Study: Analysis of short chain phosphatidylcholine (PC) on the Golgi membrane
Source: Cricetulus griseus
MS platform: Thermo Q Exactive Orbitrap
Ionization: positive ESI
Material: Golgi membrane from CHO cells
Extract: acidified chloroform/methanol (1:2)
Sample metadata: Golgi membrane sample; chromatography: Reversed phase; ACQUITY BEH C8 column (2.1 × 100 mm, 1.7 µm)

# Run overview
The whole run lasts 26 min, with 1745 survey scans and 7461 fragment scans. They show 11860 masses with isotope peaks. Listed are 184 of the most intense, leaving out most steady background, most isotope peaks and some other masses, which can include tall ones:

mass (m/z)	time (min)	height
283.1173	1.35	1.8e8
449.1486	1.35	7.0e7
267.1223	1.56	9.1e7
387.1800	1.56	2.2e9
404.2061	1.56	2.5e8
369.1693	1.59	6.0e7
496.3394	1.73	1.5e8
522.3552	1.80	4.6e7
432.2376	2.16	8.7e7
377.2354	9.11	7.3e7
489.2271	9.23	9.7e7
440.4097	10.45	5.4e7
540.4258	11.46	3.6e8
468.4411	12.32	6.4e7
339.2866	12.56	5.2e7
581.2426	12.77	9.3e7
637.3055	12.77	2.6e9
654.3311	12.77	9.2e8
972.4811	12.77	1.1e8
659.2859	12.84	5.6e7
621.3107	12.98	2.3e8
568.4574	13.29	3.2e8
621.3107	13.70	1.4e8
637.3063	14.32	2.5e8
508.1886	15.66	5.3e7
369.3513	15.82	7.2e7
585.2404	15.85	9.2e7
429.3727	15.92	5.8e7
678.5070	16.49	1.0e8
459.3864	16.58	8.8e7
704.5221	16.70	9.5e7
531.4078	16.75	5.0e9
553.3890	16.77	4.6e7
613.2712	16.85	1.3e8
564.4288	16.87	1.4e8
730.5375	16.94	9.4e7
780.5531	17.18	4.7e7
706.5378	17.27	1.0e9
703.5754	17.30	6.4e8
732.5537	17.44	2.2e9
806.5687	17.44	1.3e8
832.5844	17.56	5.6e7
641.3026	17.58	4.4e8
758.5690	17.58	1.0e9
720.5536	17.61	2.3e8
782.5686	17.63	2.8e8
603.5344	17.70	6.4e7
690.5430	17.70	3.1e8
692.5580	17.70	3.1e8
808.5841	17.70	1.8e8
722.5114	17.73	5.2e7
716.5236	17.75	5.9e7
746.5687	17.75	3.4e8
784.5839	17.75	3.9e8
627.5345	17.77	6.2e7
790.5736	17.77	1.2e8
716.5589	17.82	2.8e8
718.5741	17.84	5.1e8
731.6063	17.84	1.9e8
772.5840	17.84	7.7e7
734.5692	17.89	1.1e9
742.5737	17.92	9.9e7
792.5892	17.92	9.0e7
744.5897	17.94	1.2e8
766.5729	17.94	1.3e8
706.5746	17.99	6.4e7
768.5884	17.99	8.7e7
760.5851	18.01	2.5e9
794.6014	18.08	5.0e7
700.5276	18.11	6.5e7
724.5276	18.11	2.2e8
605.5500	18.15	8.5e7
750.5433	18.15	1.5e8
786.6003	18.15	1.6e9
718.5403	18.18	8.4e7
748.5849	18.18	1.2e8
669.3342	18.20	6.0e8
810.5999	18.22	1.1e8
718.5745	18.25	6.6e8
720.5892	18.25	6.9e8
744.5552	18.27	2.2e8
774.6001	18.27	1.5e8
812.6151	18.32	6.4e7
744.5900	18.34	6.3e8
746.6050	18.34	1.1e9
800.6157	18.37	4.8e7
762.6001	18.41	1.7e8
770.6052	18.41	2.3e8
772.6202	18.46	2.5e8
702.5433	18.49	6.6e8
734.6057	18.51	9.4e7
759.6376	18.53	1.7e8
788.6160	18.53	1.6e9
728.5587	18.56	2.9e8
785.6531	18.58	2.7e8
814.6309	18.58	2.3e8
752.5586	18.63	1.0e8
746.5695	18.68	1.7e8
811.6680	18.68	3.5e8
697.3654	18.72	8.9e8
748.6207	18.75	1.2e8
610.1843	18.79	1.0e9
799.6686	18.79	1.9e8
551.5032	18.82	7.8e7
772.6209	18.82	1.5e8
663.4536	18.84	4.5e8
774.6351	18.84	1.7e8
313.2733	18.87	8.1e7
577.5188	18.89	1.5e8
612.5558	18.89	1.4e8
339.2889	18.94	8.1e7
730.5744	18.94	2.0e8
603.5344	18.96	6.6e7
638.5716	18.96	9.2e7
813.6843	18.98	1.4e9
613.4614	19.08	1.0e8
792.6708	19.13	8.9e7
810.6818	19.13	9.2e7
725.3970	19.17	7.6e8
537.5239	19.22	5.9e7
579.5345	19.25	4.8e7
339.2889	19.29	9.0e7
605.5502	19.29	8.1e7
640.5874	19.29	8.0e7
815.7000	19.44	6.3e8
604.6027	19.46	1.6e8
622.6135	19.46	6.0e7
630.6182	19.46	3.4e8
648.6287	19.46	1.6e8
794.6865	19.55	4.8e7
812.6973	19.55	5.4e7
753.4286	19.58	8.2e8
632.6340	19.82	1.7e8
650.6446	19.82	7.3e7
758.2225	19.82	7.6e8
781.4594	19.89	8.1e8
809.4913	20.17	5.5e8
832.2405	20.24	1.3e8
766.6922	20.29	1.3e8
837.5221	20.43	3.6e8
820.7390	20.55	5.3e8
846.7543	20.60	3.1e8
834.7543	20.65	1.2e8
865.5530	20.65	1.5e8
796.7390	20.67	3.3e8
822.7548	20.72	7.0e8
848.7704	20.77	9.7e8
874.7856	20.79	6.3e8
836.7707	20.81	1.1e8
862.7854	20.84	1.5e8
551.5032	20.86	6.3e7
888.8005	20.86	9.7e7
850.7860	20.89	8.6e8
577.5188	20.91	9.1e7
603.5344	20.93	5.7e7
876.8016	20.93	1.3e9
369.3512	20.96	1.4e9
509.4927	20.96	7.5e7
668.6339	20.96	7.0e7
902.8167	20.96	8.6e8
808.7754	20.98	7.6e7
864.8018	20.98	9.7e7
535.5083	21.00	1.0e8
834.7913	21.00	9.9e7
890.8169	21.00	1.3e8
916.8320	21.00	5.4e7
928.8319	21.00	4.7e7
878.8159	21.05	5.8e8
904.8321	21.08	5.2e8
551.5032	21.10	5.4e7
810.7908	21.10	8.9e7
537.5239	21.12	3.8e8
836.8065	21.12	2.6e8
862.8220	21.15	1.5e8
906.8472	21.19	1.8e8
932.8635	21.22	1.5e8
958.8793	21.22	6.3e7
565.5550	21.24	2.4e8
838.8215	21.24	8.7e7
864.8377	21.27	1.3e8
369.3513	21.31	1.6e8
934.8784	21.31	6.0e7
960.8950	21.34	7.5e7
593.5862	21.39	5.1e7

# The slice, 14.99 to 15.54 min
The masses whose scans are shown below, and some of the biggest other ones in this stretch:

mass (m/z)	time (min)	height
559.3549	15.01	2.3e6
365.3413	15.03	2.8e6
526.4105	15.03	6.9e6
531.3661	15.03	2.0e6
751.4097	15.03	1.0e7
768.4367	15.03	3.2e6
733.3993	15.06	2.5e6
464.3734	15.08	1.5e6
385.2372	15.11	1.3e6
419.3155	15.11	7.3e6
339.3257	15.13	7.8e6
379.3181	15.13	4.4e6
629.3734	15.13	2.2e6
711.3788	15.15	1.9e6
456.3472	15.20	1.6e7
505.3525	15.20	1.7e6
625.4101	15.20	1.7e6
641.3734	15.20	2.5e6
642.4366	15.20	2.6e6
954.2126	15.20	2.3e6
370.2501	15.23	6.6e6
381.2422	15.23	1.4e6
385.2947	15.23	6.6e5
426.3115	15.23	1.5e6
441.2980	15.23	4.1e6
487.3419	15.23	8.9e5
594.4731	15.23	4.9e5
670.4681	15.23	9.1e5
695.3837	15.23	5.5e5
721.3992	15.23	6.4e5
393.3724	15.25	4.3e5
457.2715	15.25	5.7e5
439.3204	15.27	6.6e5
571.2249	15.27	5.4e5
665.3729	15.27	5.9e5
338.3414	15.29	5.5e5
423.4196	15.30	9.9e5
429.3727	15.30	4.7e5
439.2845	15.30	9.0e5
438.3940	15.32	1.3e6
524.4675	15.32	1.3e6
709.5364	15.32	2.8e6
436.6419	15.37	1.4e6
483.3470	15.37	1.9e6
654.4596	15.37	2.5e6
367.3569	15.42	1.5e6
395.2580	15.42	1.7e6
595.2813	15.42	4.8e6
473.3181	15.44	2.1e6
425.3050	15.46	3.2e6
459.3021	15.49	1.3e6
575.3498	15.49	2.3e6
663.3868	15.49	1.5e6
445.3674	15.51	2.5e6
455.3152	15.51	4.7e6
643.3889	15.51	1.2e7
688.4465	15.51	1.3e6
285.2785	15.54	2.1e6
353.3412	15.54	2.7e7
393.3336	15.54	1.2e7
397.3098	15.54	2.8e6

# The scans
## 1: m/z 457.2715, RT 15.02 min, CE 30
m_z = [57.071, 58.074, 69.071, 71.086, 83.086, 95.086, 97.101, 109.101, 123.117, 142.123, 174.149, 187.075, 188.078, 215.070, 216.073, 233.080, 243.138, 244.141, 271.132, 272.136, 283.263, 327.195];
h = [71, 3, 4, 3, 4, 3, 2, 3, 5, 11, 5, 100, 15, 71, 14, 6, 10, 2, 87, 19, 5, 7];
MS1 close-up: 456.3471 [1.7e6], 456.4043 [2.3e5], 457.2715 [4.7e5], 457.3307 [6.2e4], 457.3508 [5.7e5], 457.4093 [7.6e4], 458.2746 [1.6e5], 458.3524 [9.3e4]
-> Ion formula C26H42KO4+; adduct and structure open. Another ion of the same compound would help confirm this. The spectrum may be mixed.

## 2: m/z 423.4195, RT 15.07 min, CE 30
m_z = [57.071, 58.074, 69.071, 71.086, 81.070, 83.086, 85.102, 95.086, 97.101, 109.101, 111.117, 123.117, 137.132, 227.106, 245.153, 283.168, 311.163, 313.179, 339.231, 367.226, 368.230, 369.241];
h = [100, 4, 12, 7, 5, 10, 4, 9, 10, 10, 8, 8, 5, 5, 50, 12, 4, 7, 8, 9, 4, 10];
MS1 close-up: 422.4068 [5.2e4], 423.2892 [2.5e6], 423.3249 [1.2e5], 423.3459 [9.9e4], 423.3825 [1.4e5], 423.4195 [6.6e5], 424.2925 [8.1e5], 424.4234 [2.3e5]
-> Ion formula probably C28H55O2+. (p = 0.63) The spectrum may be mixed.
Annotated peaks: 57.071 C4H9+ | 69.071 C5H9+ | 71.086 C5H11+ | 81.070 C6H9+ | 83.086 C6H11+ | 95.086 C7H11+ | 97.101 C7H13+ | 109.101 C8H13+ | 111.117 C8H15+ | 137.132 C10H17+

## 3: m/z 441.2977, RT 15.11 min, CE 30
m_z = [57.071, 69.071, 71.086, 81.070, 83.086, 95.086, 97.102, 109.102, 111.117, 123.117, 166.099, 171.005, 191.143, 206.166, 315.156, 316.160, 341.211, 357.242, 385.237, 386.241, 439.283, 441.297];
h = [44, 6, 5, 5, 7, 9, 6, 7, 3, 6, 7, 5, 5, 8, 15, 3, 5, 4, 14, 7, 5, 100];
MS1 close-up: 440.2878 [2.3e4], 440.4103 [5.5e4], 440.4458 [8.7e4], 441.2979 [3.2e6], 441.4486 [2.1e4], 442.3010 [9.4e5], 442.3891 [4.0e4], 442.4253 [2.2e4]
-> Losses from the precursor: C4H8 to 385.237. Fragments with one fitting formula: 111.117 C8H15+, 109.102 C8H13+, 97.102 C7H13+, 95.086 C7H11+, 83.086 C6H11+, 81.070 C6H9+, 71.086 C5H11+, 69.071 C5H9+.

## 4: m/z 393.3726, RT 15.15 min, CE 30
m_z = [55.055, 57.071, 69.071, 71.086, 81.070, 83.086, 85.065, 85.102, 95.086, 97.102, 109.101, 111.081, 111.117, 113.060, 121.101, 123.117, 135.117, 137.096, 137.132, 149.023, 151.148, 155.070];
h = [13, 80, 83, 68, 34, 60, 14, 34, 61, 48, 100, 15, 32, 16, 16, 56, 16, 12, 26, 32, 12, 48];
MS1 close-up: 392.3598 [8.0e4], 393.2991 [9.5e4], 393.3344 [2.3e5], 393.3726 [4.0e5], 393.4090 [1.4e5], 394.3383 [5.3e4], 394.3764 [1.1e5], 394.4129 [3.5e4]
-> Fragments with one fitting formula: 151.148 C11H19+, 137.132 C10H17+, 137.096 C9H13O+, 135.117 C10H15+, 121.101 C9H13+, 113.060 C6H9O2+, 111.117 C8H15+, 111.081 C7H11O+, 109.101 C8H13+, 97.102 C7H13+, 95.086 C7H11+, 85.102 C6H13+, 85.065 C5H9O+, 83.086 C6H11+, 81.070 C6H9+, 71.086 C5H11+, 69.071 C5H9+. The spectrum may be mixed.

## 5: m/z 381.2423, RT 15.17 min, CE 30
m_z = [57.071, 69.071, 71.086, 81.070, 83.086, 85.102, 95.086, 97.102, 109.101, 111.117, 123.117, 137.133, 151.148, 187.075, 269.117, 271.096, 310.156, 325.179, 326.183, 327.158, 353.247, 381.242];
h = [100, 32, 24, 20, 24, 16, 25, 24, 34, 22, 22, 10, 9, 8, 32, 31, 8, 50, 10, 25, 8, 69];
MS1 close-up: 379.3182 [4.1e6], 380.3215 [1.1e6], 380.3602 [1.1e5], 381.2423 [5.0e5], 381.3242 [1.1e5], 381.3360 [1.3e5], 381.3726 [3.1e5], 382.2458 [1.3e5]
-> Ion formula probably C25H33O3+. (p = 0.78) The spectrum may be mixed.
Annotated peaks: 57.071 C4H9+ | 69.071 C5H9+ | 71.086 C5H11+ | 81.070 C6H9+ | 83.086 C6H11+ | 85.102 C6H13+ | 95.086 C7H11+ | 97.102 C7H13+ | 109.101 C8H13+ | 111.117 C8H15+ | 137.133 C10H17+ | 151.148 C11H19+ | 187.075 C12H11O2+ | 353.247 C24H33O2+ | 381.242 C25H33O3+ (precursor)

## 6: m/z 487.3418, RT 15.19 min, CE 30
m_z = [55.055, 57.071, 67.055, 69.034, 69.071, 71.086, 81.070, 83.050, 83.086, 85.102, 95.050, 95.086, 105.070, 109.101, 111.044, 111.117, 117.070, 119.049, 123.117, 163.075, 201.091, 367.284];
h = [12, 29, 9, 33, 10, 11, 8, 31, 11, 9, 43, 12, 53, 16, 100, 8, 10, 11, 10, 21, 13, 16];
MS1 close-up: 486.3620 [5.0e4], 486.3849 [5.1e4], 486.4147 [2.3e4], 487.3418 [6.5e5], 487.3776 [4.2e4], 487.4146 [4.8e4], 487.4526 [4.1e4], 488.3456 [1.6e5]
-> Ion formula probably C30H47O5+. (p = 0.77).
Annotated peaks: 55.055 C4H7+ | 57.071 C4H9+ | 67.055 C5H7+ | 69.034 C4H5O+ | 69.071 C5H9+ | 71.086 C5H11+ | 81.070 C6H9+ | 83.050 C5H7O+ | 83.086 C6H11+ | 85.102 C6H13+ | 95.050 C6H7O+ | 95.086 C7H11+ | 105.070 C8H9+ | 109.101 C8H13+ | 111.044 C6H7O2+ | 111.117 C8H15+ | 117.070 C9H9+ | 119.049 C8H7O+ | 163.075 C10H11O2+ | 201.091 C13H13O2+ | 367.284 C22H39O4+

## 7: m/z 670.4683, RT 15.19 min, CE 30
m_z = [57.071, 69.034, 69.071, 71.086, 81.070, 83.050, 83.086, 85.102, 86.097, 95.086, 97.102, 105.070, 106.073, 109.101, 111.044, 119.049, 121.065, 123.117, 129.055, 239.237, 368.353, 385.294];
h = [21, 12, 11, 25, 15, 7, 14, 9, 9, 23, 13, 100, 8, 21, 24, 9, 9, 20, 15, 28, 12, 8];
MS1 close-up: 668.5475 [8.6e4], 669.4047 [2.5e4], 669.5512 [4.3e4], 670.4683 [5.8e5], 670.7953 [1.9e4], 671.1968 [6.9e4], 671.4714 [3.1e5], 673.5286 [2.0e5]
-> Ranked ion formulas (unconfirmed): C40H64NO7+ 0.80. Top candidate: [M+H]+ of C40H63NO7. Assuming C40H64NO7+: fragment formulas: 368.353 C23H46NO2+, 239.237 C16H31O+, 129.055 C6H9O3+, 121.065 C8H9O+, 119.049 C8H7O+, 111.044 C6H7O2+, 109.101 C8H13+, 105.070 C8H9+, 97.102 C7H13+, 95.086 C7H11+, 86.097 C5H12N+, 85.102 C6H13+, 83.086 C6H11+, 83.050 C5H7O+, 81.070 C6H9+, 71.086 C5H11+, 69.071 C5H9+, 69.034 C4H5O+, 57.071 C4H9+.

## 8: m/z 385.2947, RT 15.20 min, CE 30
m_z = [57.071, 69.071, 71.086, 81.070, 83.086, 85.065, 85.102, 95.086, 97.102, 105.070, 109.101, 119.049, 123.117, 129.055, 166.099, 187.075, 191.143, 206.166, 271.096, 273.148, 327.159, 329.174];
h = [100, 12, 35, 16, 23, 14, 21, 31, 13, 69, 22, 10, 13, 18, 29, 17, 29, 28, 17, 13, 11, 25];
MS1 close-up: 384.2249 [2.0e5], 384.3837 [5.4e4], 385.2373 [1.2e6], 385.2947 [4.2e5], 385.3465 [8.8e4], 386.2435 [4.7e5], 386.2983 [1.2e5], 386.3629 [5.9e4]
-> Ion formula probably C22H41O5+. The call may need more than this one scan. (p = 0.70) The spectrum may be mixed.
Candidates, with the chance of each: Span 40, CCCCCCCCCCCCCCCC(=O)OCC(O)C1OCC(O)C1O as [M+H-H2O]+, p=0.40 | CCCCCCCCCCCCCCCC(=O)OC1COC2C(O)COC12 as [M+H]+, p=0.11 | not listed, p=0.49
Annotated peaks: 57.071 C4H9+ | 69.071 C5H9+ | 71.086 C5H11+ | 81.070 C6H9+ | 83.086 C6H11+ | 85.065 C5H9O+ | 85.102 C6H13+ | 95.086 C7H11+ | 97.102 C7H13+ | 105.070 C8H9+ | 109.101 C8H13+ | 119.049 C8H7O+ | 129.055 C6H9O3+ | 166.099 C10H14O2+• | 191.143 C13H19O+ | 206.166 C14H22O+•

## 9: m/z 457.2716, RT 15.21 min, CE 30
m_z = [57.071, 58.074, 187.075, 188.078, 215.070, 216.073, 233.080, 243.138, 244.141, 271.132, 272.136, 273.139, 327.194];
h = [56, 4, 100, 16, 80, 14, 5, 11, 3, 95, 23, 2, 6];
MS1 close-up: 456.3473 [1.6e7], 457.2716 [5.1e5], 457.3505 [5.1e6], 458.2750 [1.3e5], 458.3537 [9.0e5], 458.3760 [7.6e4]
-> Ion formula C26H42KO4+; adduct and structure open. Another ion of the same compound would help confirm this. The spectrum may be mixed.

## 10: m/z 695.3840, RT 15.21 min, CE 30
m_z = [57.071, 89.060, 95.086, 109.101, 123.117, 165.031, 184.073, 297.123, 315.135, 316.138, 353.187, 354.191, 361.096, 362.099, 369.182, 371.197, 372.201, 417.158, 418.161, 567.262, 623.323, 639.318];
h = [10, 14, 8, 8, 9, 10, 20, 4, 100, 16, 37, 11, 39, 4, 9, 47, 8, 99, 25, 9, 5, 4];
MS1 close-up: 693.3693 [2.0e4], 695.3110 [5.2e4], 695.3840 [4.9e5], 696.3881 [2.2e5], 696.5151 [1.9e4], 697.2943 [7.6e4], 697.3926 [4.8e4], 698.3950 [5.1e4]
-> Fragments with one fitting formula: 109.101 C8H13+, 95.086 C7H11+, 89.060 C4H9O2+.

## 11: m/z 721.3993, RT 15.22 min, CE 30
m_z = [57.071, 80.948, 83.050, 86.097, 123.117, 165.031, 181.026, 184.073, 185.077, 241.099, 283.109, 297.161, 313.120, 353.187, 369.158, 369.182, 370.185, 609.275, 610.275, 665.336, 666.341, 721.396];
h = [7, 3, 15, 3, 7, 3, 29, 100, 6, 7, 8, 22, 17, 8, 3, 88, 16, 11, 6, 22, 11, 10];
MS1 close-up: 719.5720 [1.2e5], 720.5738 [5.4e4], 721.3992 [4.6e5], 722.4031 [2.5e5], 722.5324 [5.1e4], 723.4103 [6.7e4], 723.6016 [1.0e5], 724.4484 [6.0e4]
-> Fragments with one fitting formula: 83.050 C5H7O+.

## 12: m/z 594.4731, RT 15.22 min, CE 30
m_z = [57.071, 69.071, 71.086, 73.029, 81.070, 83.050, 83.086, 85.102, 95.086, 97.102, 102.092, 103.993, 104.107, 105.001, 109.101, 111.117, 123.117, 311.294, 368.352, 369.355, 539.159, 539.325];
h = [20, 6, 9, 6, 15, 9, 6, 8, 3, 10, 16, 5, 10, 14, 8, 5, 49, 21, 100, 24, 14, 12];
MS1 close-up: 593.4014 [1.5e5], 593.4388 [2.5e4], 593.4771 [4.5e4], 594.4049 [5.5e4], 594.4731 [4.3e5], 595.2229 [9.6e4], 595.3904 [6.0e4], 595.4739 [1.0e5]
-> Ion formula probably C35H64NO6+.

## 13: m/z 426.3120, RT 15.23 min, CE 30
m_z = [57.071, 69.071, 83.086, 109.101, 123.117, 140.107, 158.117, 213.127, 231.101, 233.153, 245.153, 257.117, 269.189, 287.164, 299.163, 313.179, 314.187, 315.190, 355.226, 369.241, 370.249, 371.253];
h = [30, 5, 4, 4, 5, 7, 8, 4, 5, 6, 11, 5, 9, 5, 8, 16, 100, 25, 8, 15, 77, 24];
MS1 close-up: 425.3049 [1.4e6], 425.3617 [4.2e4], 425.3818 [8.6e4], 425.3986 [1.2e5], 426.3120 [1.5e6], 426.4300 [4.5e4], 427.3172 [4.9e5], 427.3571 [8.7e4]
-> Losses from the precursor: C4H8 to 370.249. Fragments with one fitting formula: 69.071 C5H9+. Ranked ion formulas (unconfirmed): C26H40N3O2+ 0.11.

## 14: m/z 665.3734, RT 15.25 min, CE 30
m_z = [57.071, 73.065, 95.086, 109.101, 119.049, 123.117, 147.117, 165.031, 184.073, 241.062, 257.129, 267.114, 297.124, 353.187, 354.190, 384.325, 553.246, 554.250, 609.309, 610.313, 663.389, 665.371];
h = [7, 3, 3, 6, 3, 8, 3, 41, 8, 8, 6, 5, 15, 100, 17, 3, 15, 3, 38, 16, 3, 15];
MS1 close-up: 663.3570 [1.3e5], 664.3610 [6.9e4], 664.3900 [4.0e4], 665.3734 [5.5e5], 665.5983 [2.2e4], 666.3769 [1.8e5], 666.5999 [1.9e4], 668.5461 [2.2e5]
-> Fragments with one fitting formula: 109.101 C8H13+.

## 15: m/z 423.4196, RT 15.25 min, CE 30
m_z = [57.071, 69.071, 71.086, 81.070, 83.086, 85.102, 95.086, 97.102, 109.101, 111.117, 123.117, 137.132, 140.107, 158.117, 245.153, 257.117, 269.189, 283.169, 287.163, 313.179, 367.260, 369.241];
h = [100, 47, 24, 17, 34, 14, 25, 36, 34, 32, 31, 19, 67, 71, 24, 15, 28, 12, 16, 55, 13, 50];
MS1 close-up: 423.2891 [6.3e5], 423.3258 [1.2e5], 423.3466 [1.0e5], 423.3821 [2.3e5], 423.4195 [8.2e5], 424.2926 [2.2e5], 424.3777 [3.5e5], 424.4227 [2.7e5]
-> Ion formula probably C28H55O2+. (p = 0.63) The spectrum may be mixed.
Annotated peaks: 57.071 C4H9+ | 69.071 C5H9+ | 71.086 C5H11+ | 81.070 C6H9+ | 83.086 C6H11+ | 85.102 C6H13+ | 95.086 C7H11+ | 97.102 C7H13+ | 109.101 C8H13+ | 111.117 C8H15+ | 137.132 C10H17+

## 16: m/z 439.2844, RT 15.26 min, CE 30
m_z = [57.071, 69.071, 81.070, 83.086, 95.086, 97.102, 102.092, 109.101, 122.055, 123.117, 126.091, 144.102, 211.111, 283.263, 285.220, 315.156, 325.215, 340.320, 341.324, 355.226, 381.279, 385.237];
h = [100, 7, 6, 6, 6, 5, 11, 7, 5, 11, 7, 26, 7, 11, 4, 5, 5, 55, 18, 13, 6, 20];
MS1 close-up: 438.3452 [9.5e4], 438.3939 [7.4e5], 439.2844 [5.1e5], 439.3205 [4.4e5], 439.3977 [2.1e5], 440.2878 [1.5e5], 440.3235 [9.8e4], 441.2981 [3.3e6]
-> Ion formula probably C28H39O4+. The spectrum may be mixed.

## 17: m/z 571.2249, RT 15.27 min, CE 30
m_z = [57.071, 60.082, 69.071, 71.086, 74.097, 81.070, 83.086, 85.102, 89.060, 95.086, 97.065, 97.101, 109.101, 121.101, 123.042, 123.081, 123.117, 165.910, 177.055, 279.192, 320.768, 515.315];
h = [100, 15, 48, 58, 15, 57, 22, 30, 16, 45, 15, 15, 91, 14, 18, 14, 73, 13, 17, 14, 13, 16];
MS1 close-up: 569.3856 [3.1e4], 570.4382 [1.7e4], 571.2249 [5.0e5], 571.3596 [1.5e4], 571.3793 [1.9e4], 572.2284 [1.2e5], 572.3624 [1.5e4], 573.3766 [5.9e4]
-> Fragments with one fitting formula: 123.081 C8H11O+, 121.101 C9H13+, 109.101 C8H13+, 97.101 C7H13+, 97.065 C6H9O+, 95.086 C7H11+, 89.060 C4H9O2+, 85.102 C6H13+, 83.086 C6H11+, 81.070 C6H9+, 74.097 C4H12N+, 71.086 C5H11+, 69.071 C5H9+.

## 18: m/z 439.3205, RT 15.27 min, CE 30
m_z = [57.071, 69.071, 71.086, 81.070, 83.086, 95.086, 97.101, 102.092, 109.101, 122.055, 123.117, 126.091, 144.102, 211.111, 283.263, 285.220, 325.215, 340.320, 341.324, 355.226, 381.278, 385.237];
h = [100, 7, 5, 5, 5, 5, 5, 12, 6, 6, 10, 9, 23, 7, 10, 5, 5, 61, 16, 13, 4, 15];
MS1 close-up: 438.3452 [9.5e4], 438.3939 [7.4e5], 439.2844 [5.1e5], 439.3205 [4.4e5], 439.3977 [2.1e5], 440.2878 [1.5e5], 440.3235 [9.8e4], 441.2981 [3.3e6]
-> Ion formula probably C29H43O3+. Another ion of the same compound would help confirm this. Some main peaks are unassigned, so the spectrum may be mixed. The spectrum may be mixed.

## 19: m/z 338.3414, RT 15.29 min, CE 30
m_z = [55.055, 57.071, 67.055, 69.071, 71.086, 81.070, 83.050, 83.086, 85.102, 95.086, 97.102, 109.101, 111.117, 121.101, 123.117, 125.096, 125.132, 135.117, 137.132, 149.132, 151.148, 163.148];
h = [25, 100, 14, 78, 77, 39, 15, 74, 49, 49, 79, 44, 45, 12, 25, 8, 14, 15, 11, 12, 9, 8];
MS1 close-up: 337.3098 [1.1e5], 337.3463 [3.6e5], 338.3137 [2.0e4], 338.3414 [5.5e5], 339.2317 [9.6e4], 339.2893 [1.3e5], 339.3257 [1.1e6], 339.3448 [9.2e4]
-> Ion formula C22H44NO+; adduct and structure open. (p = 1.00). Class: Fatty Acyls.
Annotated peaks: 55.055 C4H7+ | 57.071 C4H9+ | 67.055 C5H7+ | 69.071 C5H9+ | 71.086 C5H11+ | 81.070 C6H9+ | 83.050 C5H7O+ | 83.086 C6H11+ | 85.102 C6H13+ | 95.086 C7H11+ | 97.102 C7H13+ | 109.101 C8H13+ | 111.117 C8H15+ | 121.101 C9H13+ | 125.096 C8H13O+ | 125.132 C9H17+ | 135.117 C10H15+ | 137.132 C10H17+ | 149.132 C11H17+ | 151.148 C11H19+ | 163.148 C12H19+

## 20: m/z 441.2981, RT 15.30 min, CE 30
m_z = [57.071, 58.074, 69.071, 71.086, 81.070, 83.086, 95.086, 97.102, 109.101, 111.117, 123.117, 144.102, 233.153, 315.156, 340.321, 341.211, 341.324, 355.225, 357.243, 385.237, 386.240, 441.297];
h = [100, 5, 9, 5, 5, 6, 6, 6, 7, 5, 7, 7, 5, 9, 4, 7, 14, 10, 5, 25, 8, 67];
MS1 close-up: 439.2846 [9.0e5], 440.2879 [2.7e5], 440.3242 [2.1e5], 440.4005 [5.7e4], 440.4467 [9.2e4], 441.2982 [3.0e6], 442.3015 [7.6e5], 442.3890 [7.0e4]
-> Losses from the precursor: C4H8 to 385.237. Fragments with one fitting formula: 109.101 C8H13+, 97.102 C7H13+, 95.086 C7H11+, 83.086 C6H11+, 81.070 C6H9+, 69.071 C5H9+.

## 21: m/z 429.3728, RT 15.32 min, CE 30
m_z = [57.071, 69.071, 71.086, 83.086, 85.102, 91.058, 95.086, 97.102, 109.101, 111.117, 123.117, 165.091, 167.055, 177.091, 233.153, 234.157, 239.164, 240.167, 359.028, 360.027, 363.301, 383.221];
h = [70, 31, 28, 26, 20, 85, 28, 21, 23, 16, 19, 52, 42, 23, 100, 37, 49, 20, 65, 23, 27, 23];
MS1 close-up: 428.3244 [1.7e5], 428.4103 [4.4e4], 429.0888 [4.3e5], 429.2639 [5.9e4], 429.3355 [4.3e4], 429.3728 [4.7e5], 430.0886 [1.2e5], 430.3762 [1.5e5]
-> Ion formula probably C29H49O2+. (p = 0.83) The spectrum may be mixed.
Annotated peaks: 57.071 C4H9+ | 69.071 C5H9+ | 71.086 C5H11+ | 83.086 C6H11+ | 85.102 C6H13+ | 95.086 C7H11+ | 97.102 C7H13+ | 109.101 C8H13+ | 111.117 C8H15+ | 165.091 C10H13O2+ | 177.091 C11H13O2+ | 233.153 C15H21O2+

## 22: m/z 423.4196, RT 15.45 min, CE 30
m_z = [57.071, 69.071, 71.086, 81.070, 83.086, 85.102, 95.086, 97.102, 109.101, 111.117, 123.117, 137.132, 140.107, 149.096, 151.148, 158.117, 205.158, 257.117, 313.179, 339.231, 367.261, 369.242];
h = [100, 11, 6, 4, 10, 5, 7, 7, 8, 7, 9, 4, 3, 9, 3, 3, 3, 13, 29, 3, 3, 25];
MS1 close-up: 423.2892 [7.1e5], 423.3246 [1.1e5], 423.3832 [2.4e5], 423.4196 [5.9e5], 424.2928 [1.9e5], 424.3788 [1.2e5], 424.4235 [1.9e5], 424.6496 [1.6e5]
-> Ion formula probably C28H55O2+. (p = 0.63) The spectrum may be mixed.
Annotated peaks: 57.071 C4H9+ | 69.071 C5H9+ | 71.086 C5H11+ | 83.086 C6H11+ | 85.102 C6H13+ | 95.086 C7H11+ | 97.102 C7H13+ | 109.101 C8H13+ | 111.117 C8H15+

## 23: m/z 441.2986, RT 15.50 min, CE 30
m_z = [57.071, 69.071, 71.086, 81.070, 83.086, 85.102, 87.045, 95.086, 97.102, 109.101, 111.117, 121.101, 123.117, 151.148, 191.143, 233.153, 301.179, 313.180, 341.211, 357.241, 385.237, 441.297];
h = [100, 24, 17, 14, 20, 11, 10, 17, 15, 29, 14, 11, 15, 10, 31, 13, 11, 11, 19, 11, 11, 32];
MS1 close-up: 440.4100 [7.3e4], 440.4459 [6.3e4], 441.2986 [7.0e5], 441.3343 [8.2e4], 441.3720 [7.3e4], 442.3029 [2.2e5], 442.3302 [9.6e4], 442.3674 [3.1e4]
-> Losses from the precursor: C4H8 to 385.237. Fragments with one fitting formula: 151.148 C11H19+, 121.101 C9H13+, 111.117 C8H15+, 109.101 C8H13+, 97.102 C7H13+, 95.086 C7H11+, 87.045 C4H7O2+, 85.102 C6H13+, 83.086 C6H11+, 81.070 C6H9+, 71.086 C5H11+, 69.071 C5H9+.

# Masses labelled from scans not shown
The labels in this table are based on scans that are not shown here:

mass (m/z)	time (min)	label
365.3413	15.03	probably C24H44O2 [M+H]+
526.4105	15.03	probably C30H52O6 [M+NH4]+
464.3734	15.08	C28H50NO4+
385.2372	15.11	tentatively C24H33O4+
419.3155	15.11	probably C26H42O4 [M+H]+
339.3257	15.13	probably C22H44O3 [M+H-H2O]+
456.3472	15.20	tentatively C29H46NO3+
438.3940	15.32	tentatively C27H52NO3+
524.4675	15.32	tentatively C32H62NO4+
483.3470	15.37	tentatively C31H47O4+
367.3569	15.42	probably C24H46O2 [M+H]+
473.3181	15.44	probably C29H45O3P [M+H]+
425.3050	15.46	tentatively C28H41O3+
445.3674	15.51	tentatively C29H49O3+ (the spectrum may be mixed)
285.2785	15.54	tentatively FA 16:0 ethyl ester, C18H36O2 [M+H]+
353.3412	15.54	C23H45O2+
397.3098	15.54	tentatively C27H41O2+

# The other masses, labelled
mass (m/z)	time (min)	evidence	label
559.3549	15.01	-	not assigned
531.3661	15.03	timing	probably [M+Na]+ of the molecule that gives 526.4105 (C30H52O6)
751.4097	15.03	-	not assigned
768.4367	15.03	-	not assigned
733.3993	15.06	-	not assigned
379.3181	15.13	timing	probably [M+Na]+ of the molecule that gives 339.3257 (C22H44O3)
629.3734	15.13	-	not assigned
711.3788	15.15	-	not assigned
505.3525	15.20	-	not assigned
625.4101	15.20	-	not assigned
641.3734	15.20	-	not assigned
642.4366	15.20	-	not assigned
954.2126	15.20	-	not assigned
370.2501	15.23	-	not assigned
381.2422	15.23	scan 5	tentatively C25H33O3+ (the spectrum may be mixed)
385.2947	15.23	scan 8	tentatively C22H41O5+ (the spectrum may be mixed)
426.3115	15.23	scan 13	not assigned
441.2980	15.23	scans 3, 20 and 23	not assigned
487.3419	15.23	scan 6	tentatively C30H47O5+
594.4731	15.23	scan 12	tentatively C35H64NO6+
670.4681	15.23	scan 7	not assigned
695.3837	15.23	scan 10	not assigned
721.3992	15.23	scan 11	not assigned
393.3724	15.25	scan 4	not assigned
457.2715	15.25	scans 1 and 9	probably C26H42KO4+ (the spectrum may be mixed)
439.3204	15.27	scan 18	tentatively C29H43O3+ (the spectrum may be mixed)
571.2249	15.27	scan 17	not assigned
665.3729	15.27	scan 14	not assigned
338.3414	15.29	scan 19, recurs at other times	C22H44NO+ (perhaps background, or a peak's tail)
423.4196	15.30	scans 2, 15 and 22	tentatively C28H55O2+ (the spectrum may be mixed)
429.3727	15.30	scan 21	tentatively C29H49O2+ (the spectrum may be mixed)
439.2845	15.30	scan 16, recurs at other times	tentatively C28H39O4+ (the spectrum may be mixed) (perhaps background, or a peak's tail)
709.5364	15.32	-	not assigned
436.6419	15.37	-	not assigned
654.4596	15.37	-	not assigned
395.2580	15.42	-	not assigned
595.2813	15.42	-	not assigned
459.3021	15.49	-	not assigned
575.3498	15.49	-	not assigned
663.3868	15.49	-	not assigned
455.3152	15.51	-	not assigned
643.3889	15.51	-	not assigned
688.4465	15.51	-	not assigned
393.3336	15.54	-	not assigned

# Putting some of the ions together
- At 15.03 min, 2 masses probably come from one molecule, C30H52O6: 526.4105 [M+NH4]+ and 531.3661 [M+Na]+.
- At 15.13 min, 2 masses probably come from one molecule, C22H44O3: 339.3257 [M+H-H2O]+ and 379.3181 [M+Na]+.